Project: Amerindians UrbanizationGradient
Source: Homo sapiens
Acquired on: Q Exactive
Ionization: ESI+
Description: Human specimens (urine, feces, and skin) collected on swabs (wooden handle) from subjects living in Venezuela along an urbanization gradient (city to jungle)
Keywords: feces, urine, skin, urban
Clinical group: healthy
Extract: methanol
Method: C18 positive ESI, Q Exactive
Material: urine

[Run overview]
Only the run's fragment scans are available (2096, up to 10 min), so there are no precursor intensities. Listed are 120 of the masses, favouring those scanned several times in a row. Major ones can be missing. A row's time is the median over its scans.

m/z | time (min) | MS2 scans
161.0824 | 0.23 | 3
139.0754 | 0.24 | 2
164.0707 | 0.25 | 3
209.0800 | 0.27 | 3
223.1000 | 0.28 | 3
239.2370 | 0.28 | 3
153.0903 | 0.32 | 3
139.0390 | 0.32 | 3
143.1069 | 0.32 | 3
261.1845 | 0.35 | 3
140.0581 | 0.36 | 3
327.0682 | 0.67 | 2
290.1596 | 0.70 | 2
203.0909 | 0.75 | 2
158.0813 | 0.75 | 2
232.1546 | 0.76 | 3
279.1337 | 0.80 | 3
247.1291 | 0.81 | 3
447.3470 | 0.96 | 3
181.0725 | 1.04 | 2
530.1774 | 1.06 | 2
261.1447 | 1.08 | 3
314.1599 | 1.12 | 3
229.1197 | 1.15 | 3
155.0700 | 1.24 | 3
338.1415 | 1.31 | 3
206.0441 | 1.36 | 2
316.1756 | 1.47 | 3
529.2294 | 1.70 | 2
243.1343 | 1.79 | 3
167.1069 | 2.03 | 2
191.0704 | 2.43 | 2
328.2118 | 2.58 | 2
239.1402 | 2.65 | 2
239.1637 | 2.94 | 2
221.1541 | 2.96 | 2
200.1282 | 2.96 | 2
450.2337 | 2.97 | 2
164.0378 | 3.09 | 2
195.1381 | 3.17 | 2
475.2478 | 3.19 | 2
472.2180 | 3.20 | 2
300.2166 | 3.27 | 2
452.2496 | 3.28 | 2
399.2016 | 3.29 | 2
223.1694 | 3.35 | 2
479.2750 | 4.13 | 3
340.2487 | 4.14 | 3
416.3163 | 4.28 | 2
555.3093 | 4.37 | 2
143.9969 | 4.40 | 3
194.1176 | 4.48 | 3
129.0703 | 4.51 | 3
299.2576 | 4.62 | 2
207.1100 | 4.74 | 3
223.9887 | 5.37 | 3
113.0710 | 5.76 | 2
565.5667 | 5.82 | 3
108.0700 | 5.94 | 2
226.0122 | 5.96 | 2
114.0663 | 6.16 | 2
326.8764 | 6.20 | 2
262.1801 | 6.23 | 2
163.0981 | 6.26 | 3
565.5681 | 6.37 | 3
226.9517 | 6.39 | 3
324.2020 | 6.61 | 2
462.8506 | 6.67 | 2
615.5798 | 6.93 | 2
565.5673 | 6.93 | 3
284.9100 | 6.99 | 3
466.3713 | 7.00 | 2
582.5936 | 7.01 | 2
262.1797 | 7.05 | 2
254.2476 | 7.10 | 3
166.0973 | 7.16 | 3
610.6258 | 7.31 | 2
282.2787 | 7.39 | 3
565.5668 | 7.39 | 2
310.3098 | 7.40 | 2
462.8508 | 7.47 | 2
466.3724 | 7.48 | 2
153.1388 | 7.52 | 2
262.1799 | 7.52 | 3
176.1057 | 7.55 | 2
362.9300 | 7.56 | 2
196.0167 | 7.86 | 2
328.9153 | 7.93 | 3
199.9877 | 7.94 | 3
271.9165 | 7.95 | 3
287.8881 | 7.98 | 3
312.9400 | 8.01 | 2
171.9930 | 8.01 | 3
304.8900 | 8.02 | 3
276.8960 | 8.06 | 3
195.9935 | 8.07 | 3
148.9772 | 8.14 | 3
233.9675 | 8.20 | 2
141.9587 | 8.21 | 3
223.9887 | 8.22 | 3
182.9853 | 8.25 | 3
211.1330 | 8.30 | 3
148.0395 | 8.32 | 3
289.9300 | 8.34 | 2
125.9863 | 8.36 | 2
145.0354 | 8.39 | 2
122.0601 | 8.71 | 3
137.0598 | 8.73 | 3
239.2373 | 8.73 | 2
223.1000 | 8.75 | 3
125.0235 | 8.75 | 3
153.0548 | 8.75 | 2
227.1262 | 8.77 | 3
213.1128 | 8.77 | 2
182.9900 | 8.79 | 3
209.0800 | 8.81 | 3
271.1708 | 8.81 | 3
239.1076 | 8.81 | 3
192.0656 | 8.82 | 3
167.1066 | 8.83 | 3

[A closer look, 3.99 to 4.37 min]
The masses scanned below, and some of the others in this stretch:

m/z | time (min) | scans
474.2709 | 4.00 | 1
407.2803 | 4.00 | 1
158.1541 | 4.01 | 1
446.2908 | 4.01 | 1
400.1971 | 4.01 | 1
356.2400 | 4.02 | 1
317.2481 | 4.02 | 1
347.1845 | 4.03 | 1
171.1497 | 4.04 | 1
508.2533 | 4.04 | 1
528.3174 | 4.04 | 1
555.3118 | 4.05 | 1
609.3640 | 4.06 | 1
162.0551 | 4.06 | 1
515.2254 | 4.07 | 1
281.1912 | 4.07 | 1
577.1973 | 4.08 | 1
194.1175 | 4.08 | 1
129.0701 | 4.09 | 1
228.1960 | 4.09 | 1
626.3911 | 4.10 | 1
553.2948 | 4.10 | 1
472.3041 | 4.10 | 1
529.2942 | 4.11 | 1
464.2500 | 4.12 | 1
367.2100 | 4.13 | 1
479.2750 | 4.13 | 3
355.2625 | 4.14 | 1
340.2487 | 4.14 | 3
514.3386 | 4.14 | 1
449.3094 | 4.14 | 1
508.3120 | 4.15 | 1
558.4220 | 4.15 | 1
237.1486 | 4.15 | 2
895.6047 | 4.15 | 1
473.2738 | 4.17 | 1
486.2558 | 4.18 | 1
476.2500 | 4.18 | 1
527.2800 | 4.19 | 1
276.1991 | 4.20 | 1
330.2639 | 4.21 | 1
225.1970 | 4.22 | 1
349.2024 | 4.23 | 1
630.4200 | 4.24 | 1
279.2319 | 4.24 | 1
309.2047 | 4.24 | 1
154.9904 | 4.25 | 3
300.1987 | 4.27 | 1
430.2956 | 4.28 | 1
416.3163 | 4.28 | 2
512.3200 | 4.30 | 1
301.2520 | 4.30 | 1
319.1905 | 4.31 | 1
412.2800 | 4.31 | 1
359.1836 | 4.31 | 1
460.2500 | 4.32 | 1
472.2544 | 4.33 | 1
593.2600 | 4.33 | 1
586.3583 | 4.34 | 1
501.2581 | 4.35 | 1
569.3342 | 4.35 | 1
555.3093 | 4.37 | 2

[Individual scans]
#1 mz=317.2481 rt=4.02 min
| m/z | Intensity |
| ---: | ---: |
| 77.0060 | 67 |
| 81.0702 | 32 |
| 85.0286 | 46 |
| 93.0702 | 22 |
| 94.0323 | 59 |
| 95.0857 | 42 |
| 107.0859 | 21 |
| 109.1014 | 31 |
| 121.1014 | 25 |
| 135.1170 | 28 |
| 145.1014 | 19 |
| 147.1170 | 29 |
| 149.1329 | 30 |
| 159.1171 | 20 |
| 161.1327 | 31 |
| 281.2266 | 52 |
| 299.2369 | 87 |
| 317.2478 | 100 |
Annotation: The ion is C21H33O2+.
Assigned peaks:
m/z 317.2478 C21H33O2+ (precursor)
m/z 299.2369 C21H31O+ (loss of H2O)
m/z 281.2266 C21H29+ (loss of 2 H2O)
m/z 161.1327 C12H17+ (loss of C9H16O2)
m/z 159.1171 C12H15+ (loss of C9H18O2)
m/z 149.1329 C11H17+ (loss of C10H16O2)
m/z 147.1170 C11H15+ (loss of C10H18O2)
m/z 145.1014 C11H13+ (loss of C10H20O2)
m/z 135.1170 C10H15+ (loss of C11H18O2)
m/z 121.1014 C9H13+ (loss of C12H20O2)
m/z 109.1014 C8H13+
m/z 107.0859 C8H11+
m/z 95.0857 C7H11+
m/z 93.0702 C7H9+
m/z 85.0286 C4H5O2+
m/z 81.0702 C6H9+

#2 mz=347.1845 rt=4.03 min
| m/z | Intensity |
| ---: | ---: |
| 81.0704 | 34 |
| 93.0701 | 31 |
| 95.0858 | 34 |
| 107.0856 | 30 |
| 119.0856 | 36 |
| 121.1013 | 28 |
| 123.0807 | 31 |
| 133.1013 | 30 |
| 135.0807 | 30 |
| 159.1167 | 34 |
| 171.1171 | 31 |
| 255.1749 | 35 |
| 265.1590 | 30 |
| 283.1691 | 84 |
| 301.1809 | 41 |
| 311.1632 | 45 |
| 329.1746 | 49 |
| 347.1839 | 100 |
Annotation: The ion is C20H27O5+.
Assigned peaks:
m/z 347.1839 C20H27O5+ (precursor)
m/z 329.1746 C20H25O4+ (loss of H2O)
m/z 311.1632 C20H23O3+ (loss of 2 H2O)
m/z 301.1809 C19H25O3+ (loss of CH2O2)
m/z 283.1691 C19H23O2+ (loss of CH2O2 + H2O)
m/z 265.1590 C19H21O+
m/z 255.1749 C18H23O+ (loss of C2H4O4)
m/z 171.1171 C13H15+ (loss of C7H12O5)
m/z 159.1167 C12H15+ (loss of C8H12O5)
m/z 135.0807 C9H11O+
m/z 133.1013 C10H13+
m/z 123.0807 C8H11O+
m/z 121.1013 C9H13+
m/z 119.0856 C9H11+
m/z 107.0856 C8H11+
m/z 95.0858 C7H11+
m/z 93.0701 C7H9+
m/z 81.0704 C6H9+

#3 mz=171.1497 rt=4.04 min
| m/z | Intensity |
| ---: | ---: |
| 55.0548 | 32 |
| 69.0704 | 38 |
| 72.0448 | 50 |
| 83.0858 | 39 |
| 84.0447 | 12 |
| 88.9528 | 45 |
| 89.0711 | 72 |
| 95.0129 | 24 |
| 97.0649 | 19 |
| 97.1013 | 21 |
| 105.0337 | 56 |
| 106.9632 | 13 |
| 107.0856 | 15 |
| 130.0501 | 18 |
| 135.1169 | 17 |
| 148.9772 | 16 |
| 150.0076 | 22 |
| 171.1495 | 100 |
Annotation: Tentative composition C9H19N2O+.
Assigned peaks:
m/z 171.1495 C9H19N2O+ (precursor)
m/z 107.0856 C8H11+
m/z 97.1013 C7H13+ (loss of C2H6N2O)
m/z 97.0649 C6H9O+ (loss of C3H10N2)
m/z 89.0711 C3H9N2O+ (loss of C6H10)
m/z 84.0447 C4H6NO+ (loss of C5H13N)
m/z 83.0858 C6H11+ (loss of C3H8N2O)
m/z 72.0448 C3H6NO+ (loss of C6H13N)
m/z 69.0704 C5H9+ (loss of C4H10N2O)
m/z 55.0548 C4H7+ (loss of C5H12N2O)

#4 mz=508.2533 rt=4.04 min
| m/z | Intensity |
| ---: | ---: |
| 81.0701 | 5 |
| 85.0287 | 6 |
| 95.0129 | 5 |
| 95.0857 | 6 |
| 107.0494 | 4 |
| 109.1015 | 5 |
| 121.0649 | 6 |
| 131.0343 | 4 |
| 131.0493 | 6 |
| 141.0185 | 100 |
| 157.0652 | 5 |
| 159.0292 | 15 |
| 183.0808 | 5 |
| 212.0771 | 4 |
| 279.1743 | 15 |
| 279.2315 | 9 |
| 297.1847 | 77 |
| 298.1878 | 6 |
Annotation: Ion C26H38NO9+, likely [M+NH4]+ of C26H34O9; structure open.
Assigned peaks:
m/z 297.1847 C20H25O2+
m/z 279.2315 C18H31O2+
m/z 279.1743 C20H23O+
m/z 183.0808 C13H11O+
m/z 159.0292 C6H7O5+
m/z 157.0652 C11H9O+
m/z 141.0185 C6H5O4+
m/z 131.0493 C9H7O+
m/z 121.0649 C8H9O+
m/z 109.1015 C8H13+
m/z 95.0857 C7H11+
m/z 95.0129 C5H3O2+
m/z 85.0287 C4H5O2+
m/z 81.0701 C6H9+

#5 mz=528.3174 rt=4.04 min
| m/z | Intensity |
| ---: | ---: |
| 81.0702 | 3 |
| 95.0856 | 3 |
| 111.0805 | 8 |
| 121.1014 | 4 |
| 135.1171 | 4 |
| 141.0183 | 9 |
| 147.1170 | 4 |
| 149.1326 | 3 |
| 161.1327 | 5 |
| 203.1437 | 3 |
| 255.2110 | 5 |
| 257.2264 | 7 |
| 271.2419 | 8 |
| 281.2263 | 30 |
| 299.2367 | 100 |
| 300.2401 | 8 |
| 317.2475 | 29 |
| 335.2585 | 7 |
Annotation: Ion C27H46NO9+, likely [M+NH4]+ of C27H42O9; structure open.
Assigned peaks:
m/z 335.2585 C21H35O3+ (loss of C6H11NO6)
m/z 317.2475 C21H33O2+
m/z 299.2367 C21H31O+
m/z 281.2263 C21H29+
m/z 271.2419 C20H31+
m/z 257.2264 C19H29+
m/z 255.2110 C19H27+
m/z 161.1327 C12H17+
m/z 147.1170 C11H15+
m/z 141.0183 C6H5O4+
m/z 111.0805 C7H11O+

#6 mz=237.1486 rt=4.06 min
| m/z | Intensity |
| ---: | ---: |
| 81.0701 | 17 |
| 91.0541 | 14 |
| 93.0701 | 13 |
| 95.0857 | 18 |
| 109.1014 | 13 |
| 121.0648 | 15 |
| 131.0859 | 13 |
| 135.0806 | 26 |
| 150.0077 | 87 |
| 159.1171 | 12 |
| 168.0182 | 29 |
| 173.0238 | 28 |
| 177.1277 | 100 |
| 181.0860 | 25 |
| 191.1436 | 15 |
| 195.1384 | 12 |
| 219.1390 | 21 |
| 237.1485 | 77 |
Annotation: The ion is C14H21O3+.
Assigned peaks:
m/z 237.1485 C14H21O3+ (precursor)
m/z 219.1390 C14H19O2+ (loss of H2O)
m/z 195.1384 C12H19O2+ (loss of C2H2O)
m/z 191.1436 C13H19O+ (loss of CH2O2)
m/z 181.0860 C10H13O3+ (loss of C4H8)
m/z 177.1277 C12H17O+ (loss of C2H4O2)
m/z 159.1171 C12H15+ (loss of C2H6O3)
m/z 135.0806 C9H11O+ (loss of C5H10O2)
m/z 131.0859 C10H11+ (loss of C4H10O3)
m/z 121.0648 C8H9O+ (loss of C6H12O2)
m/z 109.1014 C8H13+ (loss of C6H8O3)
m/z 95.0857 C7H11+ (loss of C7H10O3)
m/z 93.0701 C7H9+ (loss of C7H12O3)
m/z 91.0541 C7H7+ (loss of C7H14O3)
m/z 81.0701 C6H9+ (loss of C8H12O3)

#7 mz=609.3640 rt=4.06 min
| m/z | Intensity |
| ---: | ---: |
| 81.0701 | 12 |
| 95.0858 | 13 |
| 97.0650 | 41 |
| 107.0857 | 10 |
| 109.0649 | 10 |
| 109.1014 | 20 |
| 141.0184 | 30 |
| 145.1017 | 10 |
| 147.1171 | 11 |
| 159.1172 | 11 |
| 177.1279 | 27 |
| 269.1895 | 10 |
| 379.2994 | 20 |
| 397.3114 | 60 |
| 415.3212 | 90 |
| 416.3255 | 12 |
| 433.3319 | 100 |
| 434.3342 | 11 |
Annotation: Ion C33H53O10+, likely [M+H]+ of C33H52O10; structure open.
Assigned peaks:
m/z 433.3319 C27H45O4+ (loss of C6H8O6)
m/z 415.3212 C27H43O3+ (loss of C6H10O7)
m/z 397.3114 C27H41O2+
m/z 379.2994 C27H39O+
m/z 269.1895 C19H25O+
m/z 177.1279 C12H17O+
m/z 159.1172 C12H15+
m/z 147.1171 C11H15+
m/z 145.1017 C11H13+
m/z 141.0184 C6H5O4+
m/z 109.1014 C8H13+
m/z 109.0649 C7H9O+
m/z 107.0857 C8H11+
m/z 97.0650 C6H9O+
m/z 95.0858 C7H11+
m/z 81.0701 C6H9+

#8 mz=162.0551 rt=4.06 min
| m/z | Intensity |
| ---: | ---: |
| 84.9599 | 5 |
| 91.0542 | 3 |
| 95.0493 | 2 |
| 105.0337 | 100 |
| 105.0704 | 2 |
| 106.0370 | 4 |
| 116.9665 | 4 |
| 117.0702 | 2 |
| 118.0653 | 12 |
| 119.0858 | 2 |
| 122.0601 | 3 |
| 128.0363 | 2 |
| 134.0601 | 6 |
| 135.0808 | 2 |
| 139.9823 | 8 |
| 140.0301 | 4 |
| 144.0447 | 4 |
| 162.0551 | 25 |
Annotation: The ion is C9H8NO2+.
Chance of each structure:
2-phenyloxazol-5(4H)-one, O=C1CN=C(c2ccccc2)O1 as [M+H]+ (0.14)
Hippuric acid, O=C(O)CNC(=O)c1ccccc1 as [M+H-H2O]+ (0.05)
something else (0.81)
Assigned peaks:
m/z 162.0551 C9H8NO2+ (precursor)
m/z 134.0601 C8H8NO+ (loss of CO)
m/z 118.0653 C8H8N+ (loss of CO2)
m/z 105.0337 C7H5O+ (loss of C2H3NO)

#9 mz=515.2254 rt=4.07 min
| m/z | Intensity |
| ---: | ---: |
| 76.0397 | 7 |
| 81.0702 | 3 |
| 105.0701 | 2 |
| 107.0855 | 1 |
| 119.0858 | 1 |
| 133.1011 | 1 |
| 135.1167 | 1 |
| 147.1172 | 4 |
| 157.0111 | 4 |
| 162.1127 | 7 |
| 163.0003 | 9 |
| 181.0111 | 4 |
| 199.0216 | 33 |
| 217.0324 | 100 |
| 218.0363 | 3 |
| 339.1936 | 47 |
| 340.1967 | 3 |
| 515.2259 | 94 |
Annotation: Ion C26H36NaO9+, likely [M+Na]+ of C26H36O9; structure open.
Assigned peaks:
m/z 515.2259 C26H36NaO9+ (precursor)
m/z 339.1936 C20H28NaO3+ (loss of C6H8O6)
m/z 217.0324 C6H10NaO7+
m/z 199.0216 C6H8NaO6+
m/z 181.0111 C6H6NaO5+
m/z 163.0003 C6H4NaO4+
m/z 147.1172 C11H15+

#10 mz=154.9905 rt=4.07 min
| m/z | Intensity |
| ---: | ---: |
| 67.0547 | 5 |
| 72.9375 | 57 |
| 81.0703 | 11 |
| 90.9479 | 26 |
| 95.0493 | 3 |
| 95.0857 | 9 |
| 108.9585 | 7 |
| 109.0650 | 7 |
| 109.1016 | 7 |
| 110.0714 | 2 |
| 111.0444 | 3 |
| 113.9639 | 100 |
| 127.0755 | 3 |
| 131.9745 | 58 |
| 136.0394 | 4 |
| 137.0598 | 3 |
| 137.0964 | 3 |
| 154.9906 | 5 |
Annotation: Likely inorganic or metal-containing ion.

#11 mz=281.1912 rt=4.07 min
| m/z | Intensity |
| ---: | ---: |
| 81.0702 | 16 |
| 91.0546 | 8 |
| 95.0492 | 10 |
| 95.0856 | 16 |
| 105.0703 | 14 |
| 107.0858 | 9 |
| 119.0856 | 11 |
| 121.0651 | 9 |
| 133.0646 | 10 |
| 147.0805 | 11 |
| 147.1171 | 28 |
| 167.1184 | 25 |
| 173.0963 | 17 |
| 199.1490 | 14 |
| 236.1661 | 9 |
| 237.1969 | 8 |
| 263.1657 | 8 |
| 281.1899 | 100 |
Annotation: The ion is C20H25O+.
Chance of each structure:
CC12CCc3occc3C1CCC13CC(C=O)C(CCC12)C3 as [M+H-H2O]+ (0.24)
Cafestol, CC12CCc3occc3C1CCC13CC(CCC12)C(O)(CO)C3 as [M+H-2H2O]+ (0.09)
CC12CCc3occc3C1CCC13CC(CO)C(O)(CCC12)C3 as [M+H-2H2O]+ (0.04)
something else (0.63)
Assigned peaks:
m/z 281.1899 C20H25O+ (precursor)
m/z 199.1490 C15H19+ (loss of C5H6O)
m/z 173.0963 C12H13O+ (loss of C8H12)
m/z 147.1171 C11H15+ (loss of C9H10O)
m/z 147.0805 C10H11O+ (loss of C10H14)
m/z 133.0646 C9H9O+ (loss of C11H16)
m/z 121.0651 C8H9O+ (loss of C12H16)
m/z 119.0856 C9H11+ (loss of C11H14O)
m/z 107.0858 C8H11+ (loss of C12H14O)
m/z 105.0703 C8H9+ (loss of C12H16O)
m/z 95.0856 C7H11+ (loss of C13H14O)
m/z 95.0492 C6H7O+ (loss of C14H18)
m/z 91.0546 C7H7+ (loss of C13H18O)
m/z 81.0702 C6H9+

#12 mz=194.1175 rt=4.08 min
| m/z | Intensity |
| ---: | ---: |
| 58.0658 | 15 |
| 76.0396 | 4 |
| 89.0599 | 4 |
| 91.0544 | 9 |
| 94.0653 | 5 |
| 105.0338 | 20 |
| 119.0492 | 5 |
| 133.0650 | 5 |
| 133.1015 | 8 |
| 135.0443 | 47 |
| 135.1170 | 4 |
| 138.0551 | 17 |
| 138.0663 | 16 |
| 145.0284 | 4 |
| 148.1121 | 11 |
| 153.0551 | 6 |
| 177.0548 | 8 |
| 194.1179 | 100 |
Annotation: Ion C11H16NO2+, likely [M+H]+ of C11H15NO2; structure open.
Assigned peaks:
m/z 194.1179 C11H16NO2+ (precursor)
m/z 148.1121 C10H14N+ (loss of CH2O2)
m/z 138.0551 C7H8NO2+ (loss of C4H8)
m/z 135.1170 C10H15+ (loss of CHNO2)
m/z 135.0443 C8H7O2+ (loss of C3H9N)
m/z 133.1015 C10H13+ (loss of CH3NO2)
m/z 133.0650 C9H9O+ (loss of C2H7NO)
m/z 119.0492 C8H7O+ (loss of C3H9NO)
m/z 105.0338 C7H5O+ (loss of C4H11NO)
m/z 94.0653 C6H8N+ (loss of C5H8O2)
m/z 91.0544 C7H7+ (loss of C4H9NO2)
m/z 76.0396 C2H6NO2+ (loss of C9H10)
m/z 58.0658 C3H8N+ (loss of C8H8O2)

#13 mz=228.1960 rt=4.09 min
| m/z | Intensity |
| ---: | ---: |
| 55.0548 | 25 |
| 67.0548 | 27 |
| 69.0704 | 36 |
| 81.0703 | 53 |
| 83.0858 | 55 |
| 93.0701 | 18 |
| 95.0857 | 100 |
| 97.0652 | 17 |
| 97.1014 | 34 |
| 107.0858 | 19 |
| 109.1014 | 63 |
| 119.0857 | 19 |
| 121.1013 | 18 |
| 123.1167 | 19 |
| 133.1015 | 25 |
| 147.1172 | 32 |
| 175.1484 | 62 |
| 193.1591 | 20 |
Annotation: The ion is C13H26NO2+. Class: Fatty Acyls.
Assigned peaks:
m/z 193.1591 C13H21O+ (loss of H2O + NH3)
m/z 175.1484 C13H19+ (loss of 2 H2O + NH3)
m/z 147.1172 C11H15+
m/z 133.1015 C10H13+
m/z 123.1167 C9H15+ (loss of C4H11NO2)
m/z 121.1013 C9H13+
m/z 119.0857 C9H11+
m/z 109.1014 C8H13+ (loss of C5H13NO2)
m/z 107.0858 C8H11+
m/z 97.1014 C7H13+ (loss of C6H13NO2)
m/z 97.0652 C6H9O+ (loss of C7H17NO)
m/z 95.0857 C7H11+ (loss of C6H15NO2)
m/z 93.0701 C7H9+
m/z 83.0858 C6H11+ (loss of C7H15NO2)
m/z 81.0703 C6H9+ (loss of C7H17NO2)
m/z 69.0704 C5H9+ (loss of C8H17NO2)
m/z 67.0548 C5H7+ (loss of C8H19NO2)
m/z 55.0548 C4H7+ (loss of C9H19NO2)

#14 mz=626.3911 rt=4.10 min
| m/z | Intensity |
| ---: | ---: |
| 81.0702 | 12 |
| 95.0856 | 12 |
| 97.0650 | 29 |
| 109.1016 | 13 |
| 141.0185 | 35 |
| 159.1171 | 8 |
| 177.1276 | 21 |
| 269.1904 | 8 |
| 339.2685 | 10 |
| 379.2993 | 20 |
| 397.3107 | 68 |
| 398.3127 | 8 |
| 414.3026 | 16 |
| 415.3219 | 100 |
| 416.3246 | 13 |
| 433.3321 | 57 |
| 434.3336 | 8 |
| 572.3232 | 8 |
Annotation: Comes out with scan 7, and the two masses fit one molecule, C33H52O10, as [M+H]+ there and [M+NH4]+ here. That would make the ion C33H56NO10+.
Assigned peaks:
m/z 433.3321 C27H45O4+ (loss of C6H11NO6)
m/z 415.3219 C27H43O3+
m/z 414.3026 C26H40NO3+
m/z 397.3107 C27H41O2+
m/z 339.2685 C24H35O+
m/z 269.1904 C19H25O+
m/z 177.1276 C12H17O+
m/z 159.1171 C12H15+
m/z 141.0185 C6H5O4+
m/z 109.1016 C8H13+
m/z 97.0650 C6H9O+
m/z 95.0856 C7H11+
m/z 81.0702 C6H9+

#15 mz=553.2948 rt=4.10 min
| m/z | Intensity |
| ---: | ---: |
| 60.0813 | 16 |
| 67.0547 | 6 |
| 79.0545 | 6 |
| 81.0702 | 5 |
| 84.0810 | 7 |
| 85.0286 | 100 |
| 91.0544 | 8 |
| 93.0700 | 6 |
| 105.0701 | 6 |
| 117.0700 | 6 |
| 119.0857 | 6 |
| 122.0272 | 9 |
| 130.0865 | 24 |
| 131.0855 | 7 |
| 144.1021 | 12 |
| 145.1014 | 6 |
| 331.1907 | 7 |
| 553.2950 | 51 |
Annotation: Fragments with one fitting formula: 145.1014 C11H13+, 144.1021 C7H14NO2+, 131.0855 C10H11+, 130.0865 C6H12NO2+, 119.0857 C9H11+, 117.0700 C9H9+, 105.0701 C8H9+, 93.0700 C7H9+, 91.0544 C7H7+, 85.0286 C4H5O2+, 84.0810 C5H10N+, 81.0702 C6H9+, 79.0545 C6H7+, 67.0547 C5H7+, 60.0813 C3H10N+. Ranked ion formulas (unconfirmed): C28H45N2O7S+, score 0.22.

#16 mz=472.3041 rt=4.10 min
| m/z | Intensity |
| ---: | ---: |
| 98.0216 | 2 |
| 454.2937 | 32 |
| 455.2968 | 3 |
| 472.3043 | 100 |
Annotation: Likely Glycoursodeoxycholic acid, CC(CCC(=O)NCC(=O)O)C1CCC2C3C(O)CC4CC(O)CCC4(C)C3CCC12C or a close isomer (C26H43NO5, [M+Na]+). Class: Steroids and steroid derivatives.
Chance of each structure for C26H43NO5 [M+Na]+:
Glycoursodeoxycholic acid, CC(CCC(=O)NCC(=O)O)C1CCC2C3C(O)CC4CC(O)CCC4(C)C3CCC12C (0.22)
Glycohyodeoxycholic acid, CC(CCC(=O)NCC(=O)O)C1CCC2C3CC(O)C4CC(O)CCC4(C)C3CCC12C (0.07)
glycodeoxycholic acid, CC(CCC(=O)NCC(=O)O)C1CCC2C3CCC4CC(O)CCC4(C)C3CC(O)C12C (0.06)
something else (0.65)
Assigned peaks:
m/z 472.3043 C26H43NNaO5+ (precursor)
m/z 454.2937 C26H41NNaO4+ (loss of H2O)
m/z 98.0216 C2H5NNaO2+

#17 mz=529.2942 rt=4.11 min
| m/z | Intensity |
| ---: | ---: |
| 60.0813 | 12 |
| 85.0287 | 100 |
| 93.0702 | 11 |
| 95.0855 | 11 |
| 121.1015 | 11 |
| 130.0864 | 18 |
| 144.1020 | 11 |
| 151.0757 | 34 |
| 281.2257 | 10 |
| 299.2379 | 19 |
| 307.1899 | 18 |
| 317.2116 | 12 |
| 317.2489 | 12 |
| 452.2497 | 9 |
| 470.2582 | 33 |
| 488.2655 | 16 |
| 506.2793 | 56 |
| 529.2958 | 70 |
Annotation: Fragments with one fitting formula: 130.0864 C6H12NO2+, 121.1015 C9H13+, 95.0855 C7H11+, 93.0702 C7H9+, 85.0287 C4H5O2+, 60.0813 C3H10N+.

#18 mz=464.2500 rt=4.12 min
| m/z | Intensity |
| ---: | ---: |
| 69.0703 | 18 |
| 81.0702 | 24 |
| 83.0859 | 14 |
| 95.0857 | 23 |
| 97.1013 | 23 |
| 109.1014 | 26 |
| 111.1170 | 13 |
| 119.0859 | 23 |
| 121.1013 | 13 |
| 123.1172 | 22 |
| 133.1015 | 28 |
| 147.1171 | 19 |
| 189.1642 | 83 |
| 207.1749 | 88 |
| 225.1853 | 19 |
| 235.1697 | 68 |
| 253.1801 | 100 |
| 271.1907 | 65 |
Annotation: Ion C21H38NO10+, likely [M+NH4]+ of C21H34O10; structure open.
Assigned peaks:
m/z 271.1907 C15H27O4+ (loss of C6H11NO6)
m/z 253.1801 C15H25O3+
m/z 235.1697 C15H23O2+
m/z 225.1853 C14H25O2+
m/z 207.1749 C14H23O+
m/z 189.1642 C14H21+
m/z 147.1171 C11H15+
m/z 133.1015 C10H13+
m/z 123.1172 C9H15+
m/z 121.1013 C9H13+
m/z 119.0859 C9H11+
m/z 111.1170 C8H15+
m/z 109.1014 C8H13+
m/z 97.1013 C7H13+
m/z 95.0857 C7H11+
m/z 83.0859 C6H11+
m/z 81.0702 C6H9+
m/z 69.0703 C5H9+

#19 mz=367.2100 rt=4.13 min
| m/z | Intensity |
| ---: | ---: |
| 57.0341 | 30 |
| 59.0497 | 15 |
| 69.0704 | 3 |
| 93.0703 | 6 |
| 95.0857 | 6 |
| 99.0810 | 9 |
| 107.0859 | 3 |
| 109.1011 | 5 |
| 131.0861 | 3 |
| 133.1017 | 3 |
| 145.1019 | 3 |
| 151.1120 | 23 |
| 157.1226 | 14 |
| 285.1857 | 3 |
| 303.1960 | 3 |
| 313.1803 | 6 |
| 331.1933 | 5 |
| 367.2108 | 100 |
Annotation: Ion C20H31O6+, likely [M+H]+ of C20H30O6; structure open. This scan alone may not settle the call.
Assigned peaks:
m/z 367.2108 C20H31O6+ (precursor)
m/z 313.1803 C20H25O3+ (loss of 3 H2O)
m/z 303.1960 C19H27O3+ (loss of CH2O2 + H2O)
m/z 285.1857 C19H25O2+
m/z 157.1226 C9H17O2+
m/z 151.1120 C10H15O+
m/z 145.1019 C11H13+
m/z 133.1017 C10H13+
m/z 131.0861 C10H11+
m/z 109.1011 C8H13+
m/z 107.0859 C8H11+
m/z 99.0810 C6H11O+
m/z 95.0857 C7H11+
m/z 93.0703 C7H9+
m/z 69.0704 C5H9+
m/z 59.0497 C3H7O+
m/z 57.0341 C3H5O+

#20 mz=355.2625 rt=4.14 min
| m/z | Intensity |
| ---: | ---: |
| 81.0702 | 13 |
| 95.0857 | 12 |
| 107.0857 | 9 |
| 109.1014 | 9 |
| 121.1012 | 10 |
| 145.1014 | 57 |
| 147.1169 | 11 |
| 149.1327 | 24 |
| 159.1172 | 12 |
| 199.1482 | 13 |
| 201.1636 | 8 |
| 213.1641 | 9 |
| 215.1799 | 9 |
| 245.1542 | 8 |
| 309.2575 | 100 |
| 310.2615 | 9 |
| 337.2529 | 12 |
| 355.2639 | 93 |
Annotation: The ion is C24H35O2+.
Assigned peaks:
m/z 355.2639 C24H35O2+ (precursor)
m/z 337.2529 C24H33O+ (loss of H2O)
m/z 309.2575 C23H33+ (loss of CH2O2)
m/z 245.1542 C16H21O2+ (loss of C8H14)
m/z 215.1799 C16H23+ (loss of C8H12O2)
m/z 213.1641 C16H21+ (loss of C8H14O2)
m/z 201.1636 C15H21+ (loss of C9H14O2)
m/z 199.1482 C15H19+ (loss of C9H16O2)
m/z 159.1172 C12H15+ (loss of C12H20O2)
m/z 149.1327 C11H17+
m/z 147.1169 C11H15+
m/z 145.1014 C11H13+
m/z 121.1012 C9H13+
m/z 109.1014 C8H13+
m/z 107.0857 C8H11+
m/z 95.0857 C7H11+
m/z 81.0702 C6H9+

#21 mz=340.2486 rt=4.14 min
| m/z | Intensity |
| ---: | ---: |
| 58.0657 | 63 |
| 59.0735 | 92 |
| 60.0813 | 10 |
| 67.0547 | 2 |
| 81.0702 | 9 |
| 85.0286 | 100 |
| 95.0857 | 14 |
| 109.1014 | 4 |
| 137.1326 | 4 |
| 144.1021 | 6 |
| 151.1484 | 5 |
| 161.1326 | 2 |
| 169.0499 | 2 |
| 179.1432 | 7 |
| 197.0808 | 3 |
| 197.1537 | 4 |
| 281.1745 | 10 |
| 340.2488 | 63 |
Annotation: acylcarnitine; CAR 12:2; C19H33NO4; [M+H]+.
Assigned peaks:
m/z 340.2488 C19H34NO4+ (precursor)
m/z 281.1745 C16H25O4+ (loss of C3H9N)
m/z 197.1537 C12H21O2+ (loss of C7H13NO2)
m/z 179.1432 C12H19O+ (loss of C7H15NO3)
m/z 151.1484 C11H19+ (loss of C8H15NO4)
m/z 144.1021 C7H14NO2+ (loss of C12H20O2)
m/z 109.1014 C8H13+
m/z 95.0857 C7H11+
m/z 85.0286 C4H5O2+
m/z 81.0702 C6H9+
m/z 60.0813 C3H10N+
m/z 58.0657 C3H8N+

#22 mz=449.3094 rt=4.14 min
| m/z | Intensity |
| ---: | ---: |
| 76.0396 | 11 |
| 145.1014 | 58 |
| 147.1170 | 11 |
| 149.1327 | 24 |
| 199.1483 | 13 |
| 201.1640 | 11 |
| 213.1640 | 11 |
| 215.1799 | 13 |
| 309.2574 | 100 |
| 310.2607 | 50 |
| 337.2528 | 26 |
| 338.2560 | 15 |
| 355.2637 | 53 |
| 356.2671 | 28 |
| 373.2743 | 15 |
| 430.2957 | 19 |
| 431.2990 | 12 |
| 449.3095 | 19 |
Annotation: Ion C26H42NO5+, likely [M+H]+ of C26H41NO5; structure open. Class: Steroids and steroid derivatives. What was isolated is the M+1 isotope of that ion.

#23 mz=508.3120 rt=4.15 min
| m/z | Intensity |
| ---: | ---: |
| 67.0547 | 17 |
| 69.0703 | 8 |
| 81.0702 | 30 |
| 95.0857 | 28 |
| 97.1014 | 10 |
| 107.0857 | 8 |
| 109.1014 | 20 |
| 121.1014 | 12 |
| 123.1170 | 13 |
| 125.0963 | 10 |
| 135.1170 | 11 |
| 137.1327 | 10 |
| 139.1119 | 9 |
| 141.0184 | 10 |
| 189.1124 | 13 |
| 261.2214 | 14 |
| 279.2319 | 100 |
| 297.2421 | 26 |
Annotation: Ion C24H46NO10+, likely [M+NH4]+ of C24H42O10; structure open.
Chance of each structure for C24H42O10 [M+NH4]+:
12-Hydroxy-13-O-glucuronoside-octadec-9Z-enoate, CCCCCC(O)C(CC=CCCCCCCCC(=O)O)OC1OC(C(=O)O)C(O)C(O)C1O (0.11)
12-O-Glucuronoside-13-hydroxyoctadec-9Z-enoate, CCCCCC(OC1OC(C(=O)O)C(O)C(O)C1O)C(O)CC=CCCCCCCCC(=O)O (0.11)
9-Hydroxy-10-O-glucuronoside-12Z-octadecenoate, CCCCCC=CCC(OC1OC(C(=O)O)C(O)C(O)C1O)C(O)CCCCCCCC(=O)O (0.06)
10-Hydroxy-octadec-12Z-enoate-9-glucuronide, CCCCCC=CCC(O)C(CCCCCCCC(=O)O)OC1OC(C(=O)O)C(O)C(O)C1O (0.04)
something else (0.68)
Assigned peaks:
m/z 297.2421 C18H33O3+
m/z 279.2319 C18H31O2+
m/z 261.2214 C18H29O+
m/z 189.1124 C9H17O4+
m/z 141.0184 C6H5O4+
m/z 139.1119 C9H15O+
m/z 137.1327 C10H17+
m/z 135.1170 C10H15+
m/z 125.0963 C8H13O+
m/z 123.1170 C9H15+
m/z 121.1014 C9H13+
m/z 109.1014 C8H13+
m/z 107.0857 C8H11+
m/z 97.1014 C7H13+
m/z 95.0857 C7H11+
m/z 81.0702 C6H9+
m/z 69.0703 C5H9+
m/z 67.0547 C5H7+

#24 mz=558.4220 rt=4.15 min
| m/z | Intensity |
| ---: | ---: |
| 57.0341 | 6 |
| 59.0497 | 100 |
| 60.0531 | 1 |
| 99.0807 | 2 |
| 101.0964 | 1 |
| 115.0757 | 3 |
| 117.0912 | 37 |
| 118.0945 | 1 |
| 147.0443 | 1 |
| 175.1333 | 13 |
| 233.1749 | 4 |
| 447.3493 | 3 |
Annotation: PPG (9), CC(O)COC(C)COC(C)COC(C)COC(C)COC(C)COC(C)COC(C)COC(C)CO; C27H56O10, [M+NH4]+. No standard was run. Class: Organooxygen compounds.
Chance of each structure for C27H56O10 [M+NH4]+:
PPG (9), CC(O)COC(C)COC(C)COC(C)COC(C)COC(C)COC(C)COC(C)COC(C)CO (0.97)
something else (0.03)
Assigned peaks:
m/z 233.1749 C12H25O4+
m/z 175.1333 C9H19O3+
m/z 117.0912 C6H13O2+
m/z 59.0497 C3H7O+
m/z 57.0341 C3H5O+

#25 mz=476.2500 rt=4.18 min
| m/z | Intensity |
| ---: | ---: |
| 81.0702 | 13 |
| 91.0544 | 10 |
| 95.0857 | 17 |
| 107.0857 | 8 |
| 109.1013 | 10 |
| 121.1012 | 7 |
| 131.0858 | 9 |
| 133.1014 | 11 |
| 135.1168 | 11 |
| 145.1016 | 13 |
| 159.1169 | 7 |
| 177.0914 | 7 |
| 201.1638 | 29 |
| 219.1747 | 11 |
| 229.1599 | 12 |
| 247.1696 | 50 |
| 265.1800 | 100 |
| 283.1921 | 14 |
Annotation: Ion C22H38NO10+, likely [M+NH4]+ of C22H34O10; structure open.
Assigned peaks:
m/z 283.1921 C16H27O4+ (loss of C6H11NO6)
m/z 265.1800 C16H25O3+
m/z 247.1696 C16H23O2+
m/z 229.1599 C16H21O+
m/z 219.1747 C15H23O+
m/z 201.1638 C15H21+
m/z 177.0914 C11H13O2+
m/z 159.1169 C12H15+
m/z 145.1016 C11H13+
m/z 135.1168 C10H15+
m/z 133.1014 C10H13+
m/z 131.0858 C10H11+
m/z 121.1012 C9H13+
m/z 109.1013 C8H13+
m/z 107.0857 C8H11+
m/z 95.0857 C7H11+
m/z 91.0544 C7H7+
m/z 81.0702 C6H9+

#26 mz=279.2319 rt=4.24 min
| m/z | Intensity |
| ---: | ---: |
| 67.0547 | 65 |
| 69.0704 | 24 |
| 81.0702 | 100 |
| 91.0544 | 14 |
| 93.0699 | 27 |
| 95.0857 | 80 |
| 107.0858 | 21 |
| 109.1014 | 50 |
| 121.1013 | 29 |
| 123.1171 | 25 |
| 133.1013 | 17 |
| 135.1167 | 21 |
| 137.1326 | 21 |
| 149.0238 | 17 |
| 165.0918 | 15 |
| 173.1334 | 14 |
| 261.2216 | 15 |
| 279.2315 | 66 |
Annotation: C18H30O2, seen as [M+H]+: FA 18:3.
Assigned peaks:
m/z 279.2315 C18H31O2+ (precursor)
m/z 261.2216 C18H29O+ (loss of H2O)
m/z 137.1326 C10H17+ (loss of C8H14O2)
m/z 135.1167 C10H15+ (loss of C8H16O2)
m/z 133.1013 C10H13+ (loss of C8H18O2)
m/z 123.1171 C9H15+ (loss of C9H16O2)
m/z 121.1013 C9H13+ (loss of C9H18O2)
m/z 109.1014 C8H13+ (loss of C10H18O2)
m/z 107.0858 C8H11+ (loss of C10H20O2)
m/z 95.0857 C7H11+ (loss of C11H20O2)
m/z 93.0699 C7H9+ (loss of C11H22O2)
m/z 91.0544 C7H7+ (loss of C11H24O2)
m/z 81.0702 C6H9+ (loss of C12H22O2)
m/z 69.0704 C5H9+
m/z 67.0547 C5H7+

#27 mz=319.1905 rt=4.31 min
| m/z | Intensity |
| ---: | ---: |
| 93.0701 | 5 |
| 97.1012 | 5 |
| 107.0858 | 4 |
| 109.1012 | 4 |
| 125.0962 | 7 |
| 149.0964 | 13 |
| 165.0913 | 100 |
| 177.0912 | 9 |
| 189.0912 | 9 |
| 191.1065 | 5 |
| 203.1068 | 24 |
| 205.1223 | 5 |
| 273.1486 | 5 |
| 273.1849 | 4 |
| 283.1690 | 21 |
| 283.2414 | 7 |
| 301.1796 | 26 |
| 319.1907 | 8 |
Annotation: The ion is C19H27O4+.
Assigned peaks:
m/z 319.1907 C19H27O4+ (precursor)
m/z 301.1796 C19H25O3+ (loss of H2O)
m/z 283.1690 C19H23O2+ (loss of 2 H2O)
m/z 273.1849 C18H25O2+ (loss of CH2O2)
m/z 273.1486 C17H21O3+ (loss of C2H6O)
m/z 205.1223 C13H17O2+ (loss of C6H10O2)
m/z 203.1068 C13H15O2+ (loss of C6H12O2)
m/z 191.1065 C12H15O2+ (loss of C7H12O2)
m/z 189.0912 C12H13O2+ (loss of C7H14O2)
m/z 177.0912 C11H13O2+ (loss of C8H14O2)
m/z 165.0913 C10H13O2+ (loss of C9H14O2)
m/z 149.0964 C10H13O+ (loss of C9H14O3)
m/z 125.0962 C8H13O+ (loss of C11H14O3)
m/z 109.1012 C8H13+
m/z 107.0858 C8H11+
m/z 97.1012 C7H13+
m/z 93.0701 C7H9+

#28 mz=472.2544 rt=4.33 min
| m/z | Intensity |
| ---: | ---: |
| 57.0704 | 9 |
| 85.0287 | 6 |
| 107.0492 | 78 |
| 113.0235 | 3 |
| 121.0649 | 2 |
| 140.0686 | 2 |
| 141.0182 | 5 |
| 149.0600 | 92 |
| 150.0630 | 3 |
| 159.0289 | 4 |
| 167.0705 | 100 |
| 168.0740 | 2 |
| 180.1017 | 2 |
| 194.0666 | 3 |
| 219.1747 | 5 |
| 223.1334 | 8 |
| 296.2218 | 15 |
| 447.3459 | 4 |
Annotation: Ion C23H38NO9+, likely [M+NH4]+ of C23H34O9; structure open.
Chance of each structure for C23H34O9 [M+NH4]+:
CC(C)(C)c1cc(CCC(=O)OC2OC(C(=O)O)C(O)C(O)C2O)cc(C(C)(C)C)c1O (in silico) (0.19)
something else (0.81)
Assigned peaks:
m/z 296.2218 C17H30NO3+ (loss of C6H8O6)
m/z 223.1334 C13H19O3+
m/z 219.1747 C15H23O+
m/z 167.0705 C9H11O3+
m/z 149.0600 C9H9O2+
m/z 141.0182 C6H5O4+
m/z 107.0492 C7H7O+
m/z 85.0287 C4H5O2+
m/z 57.0704 C4H9+

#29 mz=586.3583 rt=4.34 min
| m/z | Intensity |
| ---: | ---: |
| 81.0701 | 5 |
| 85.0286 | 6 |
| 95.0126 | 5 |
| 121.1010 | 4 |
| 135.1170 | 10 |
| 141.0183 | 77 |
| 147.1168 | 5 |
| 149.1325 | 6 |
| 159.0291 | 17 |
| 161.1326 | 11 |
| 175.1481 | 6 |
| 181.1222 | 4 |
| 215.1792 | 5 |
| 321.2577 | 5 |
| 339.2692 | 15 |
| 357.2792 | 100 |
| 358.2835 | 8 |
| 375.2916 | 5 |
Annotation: Ion C30H52NO10+, likely [M+NH4]+ of C30H48O10; structure open. Class: Steroids and steroid derivatives.
Chance of each structure for C30H48O10 [M+NH4]+:
hyodeoxycholate 6-O-(beta-glucuronate), CC(CCC(=O)O)C1CCC2C3CC(OC4OC(C(=O)O)C(O)C(O)C4O)C4CC(O)CCC4(C)C3CCC12C (0.10)
CC(CCC(=O)O)C1CCC2C3C(O)CC4CC(OC5OC(C(=O)O)C(O)C(O)C5O)CCC4(C)C3CCC12C (0.10)
chenodeoxycholoyl-24-O-(beta-glucuronate), CC(CCC(=O)OC1OC(C(=O)O)C(O)C(O)C1O)C1CCC2C3C(O)CC4CC(O)CCC4(C)C3CCC12C (0.05)
deoxycholic acid 3-glucuronide, CC(CCC(=O)O)C1CCC2C3CCC4CC(OC5OC(C(=O)O)C(O)C(O)C5O)CCC4(C)C3CC(O)C12C (0.04)
something else (0.71)
Assigned peaks:
m/z 375.2916 C24H39O3+
m/z 357.2792 C24H37O2+
m/z 321.2577 C24H33+
m/z 215.1792 C16H23+
m/z 175.1481 C13H19+
m/z 161.1326 C12H17+
m/z 159.0291 C6H7O5+
m/z 149.1325 C11H17+
m/z 147.1168 C11H15+
m/z 141.0183 C6H5O4+
m/z 135.1170 C10H15+
m/z 95.0126 C5H3O2+
m/z 85.0286 C4H5O2+
m/z 81.0701 C6H9+

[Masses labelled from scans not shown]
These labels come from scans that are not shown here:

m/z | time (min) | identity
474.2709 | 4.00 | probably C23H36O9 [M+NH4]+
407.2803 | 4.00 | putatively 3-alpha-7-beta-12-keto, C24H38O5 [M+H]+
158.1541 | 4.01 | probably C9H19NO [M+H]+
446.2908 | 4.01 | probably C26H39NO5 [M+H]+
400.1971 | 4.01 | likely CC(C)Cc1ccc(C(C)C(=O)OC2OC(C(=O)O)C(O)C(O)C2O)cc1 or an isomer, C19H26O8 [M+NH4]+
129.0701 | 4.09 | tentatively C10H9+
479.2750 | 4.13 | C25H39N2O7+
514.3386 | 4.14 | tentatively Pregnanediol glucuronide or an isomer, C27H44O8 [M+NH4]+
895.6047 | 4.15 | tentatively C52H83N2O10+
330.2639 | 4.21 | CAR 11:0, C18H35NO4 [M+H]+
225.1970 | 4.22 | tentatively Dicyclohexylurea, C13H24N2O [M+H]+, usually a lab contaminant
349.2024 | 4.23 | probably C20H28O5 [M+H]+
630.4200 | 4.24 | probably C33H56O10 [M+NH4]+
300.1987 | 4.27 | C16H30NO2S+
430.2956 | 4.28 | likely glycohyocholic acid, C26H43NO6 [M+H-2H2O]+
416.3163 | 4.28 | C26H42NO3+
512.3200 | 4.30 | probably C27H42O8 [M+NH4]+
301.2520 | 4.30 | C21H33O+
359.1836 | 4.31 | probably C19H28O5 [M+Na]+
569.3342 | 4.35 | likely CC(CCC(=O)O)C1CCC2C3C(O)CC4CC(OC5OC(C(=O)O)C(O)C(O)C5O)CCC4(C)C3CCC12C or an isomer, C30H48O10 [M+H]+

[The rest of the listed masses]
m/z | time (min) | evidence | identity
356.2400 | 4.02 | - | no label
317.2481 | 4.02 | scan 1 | C21H33O2+
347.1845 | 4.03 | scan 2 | C20H27O5+
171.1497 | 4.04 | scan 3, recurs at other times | tentatively C9H19N2O+ (perhaps background, or a peak's tail)
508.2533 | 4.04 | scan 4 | probably C26H34O9 [M+NH4]+
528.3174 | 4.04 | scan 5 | probably C27H42O9 [M+NH4]+
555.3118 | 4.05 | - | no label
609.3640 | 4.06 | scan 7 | probably C33H52O10 [M+H]+
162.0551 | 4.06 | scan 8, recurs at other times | C9H8NO2+ (perhaps background, or a peak's tail)
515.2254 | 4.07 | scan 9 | probably C26H36O9 [M+Na]+
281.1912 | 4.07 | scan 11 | C20H25O+
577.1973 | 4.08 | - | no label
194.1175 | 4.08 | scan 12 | probably C11H15NO2 [M+H]+
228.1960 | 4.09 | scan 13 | C13H26NO2+
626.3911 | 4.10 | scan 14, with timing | probably [M+NH4]+ of the molecule that gives 609.3640 (C33H52O10)
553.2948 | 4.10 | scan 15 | no label
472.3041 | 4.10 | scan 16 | likely Glycoursodeoxycholic acid or an isomer, C26H43NO5 [M+Na]+
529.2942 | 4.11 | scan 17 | no label
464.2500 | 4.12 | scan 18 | probably C21H34O10 [M+NH4]+
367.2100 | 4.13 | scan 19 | probably C20H30O6 [M+H]+
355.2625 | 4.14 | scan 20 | C24H35O2+
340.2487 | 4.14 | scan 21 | CAR 12:2, C19H33NO4 [M+H]+
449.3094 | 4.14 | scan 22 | perhaps an isotope peak of C26H42NO5+
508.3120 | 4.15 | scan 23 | probably C24H42O10 [M+NH4]+
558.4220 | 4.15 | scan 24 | PPG (9), C27H56O10 [M+NH4]+, usually a lab contaminant
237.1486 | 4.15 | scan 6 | C14H21O3+
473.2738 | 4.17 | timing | probably [M+H-H2O]+ of the molecule that gives 508.3120 (C24H42O10)
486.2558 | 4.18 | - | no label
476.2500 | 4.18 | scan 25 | probably C22H34O10 [M+NH4]+
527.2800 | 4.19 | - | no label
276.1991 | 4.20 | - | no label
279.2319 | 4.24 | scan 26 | putatively FA 18:3, C18H30O2 [M+H]+
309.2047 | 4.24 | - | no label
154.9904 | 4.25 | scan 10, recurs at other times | probably an inorganic or metal-containing ion (perhaps background, or a peak's tail)
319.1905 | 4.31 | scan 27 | C19H27O4+
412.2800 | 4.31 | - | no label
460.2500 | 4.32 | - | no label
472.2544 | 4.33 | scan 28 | probably C23H34O9 [M+NH4]+
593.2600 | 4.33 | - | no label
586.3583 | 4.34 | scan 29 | probably C30H48O10 [M+NH4]+
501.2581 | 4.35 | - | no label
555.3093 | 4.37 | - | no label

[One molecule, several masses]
- At 4.06 min, 2 masses probably come from one molecule, C33H52O10: 609.3640 [M+H]+ and 626.3911 [M+NH4]+.
- At 4.15 min, 2 masses probably come from one molecule, C24H42O10: 508.3120 [M+NH4]+ and 473.2738 [M+H-H2O]+.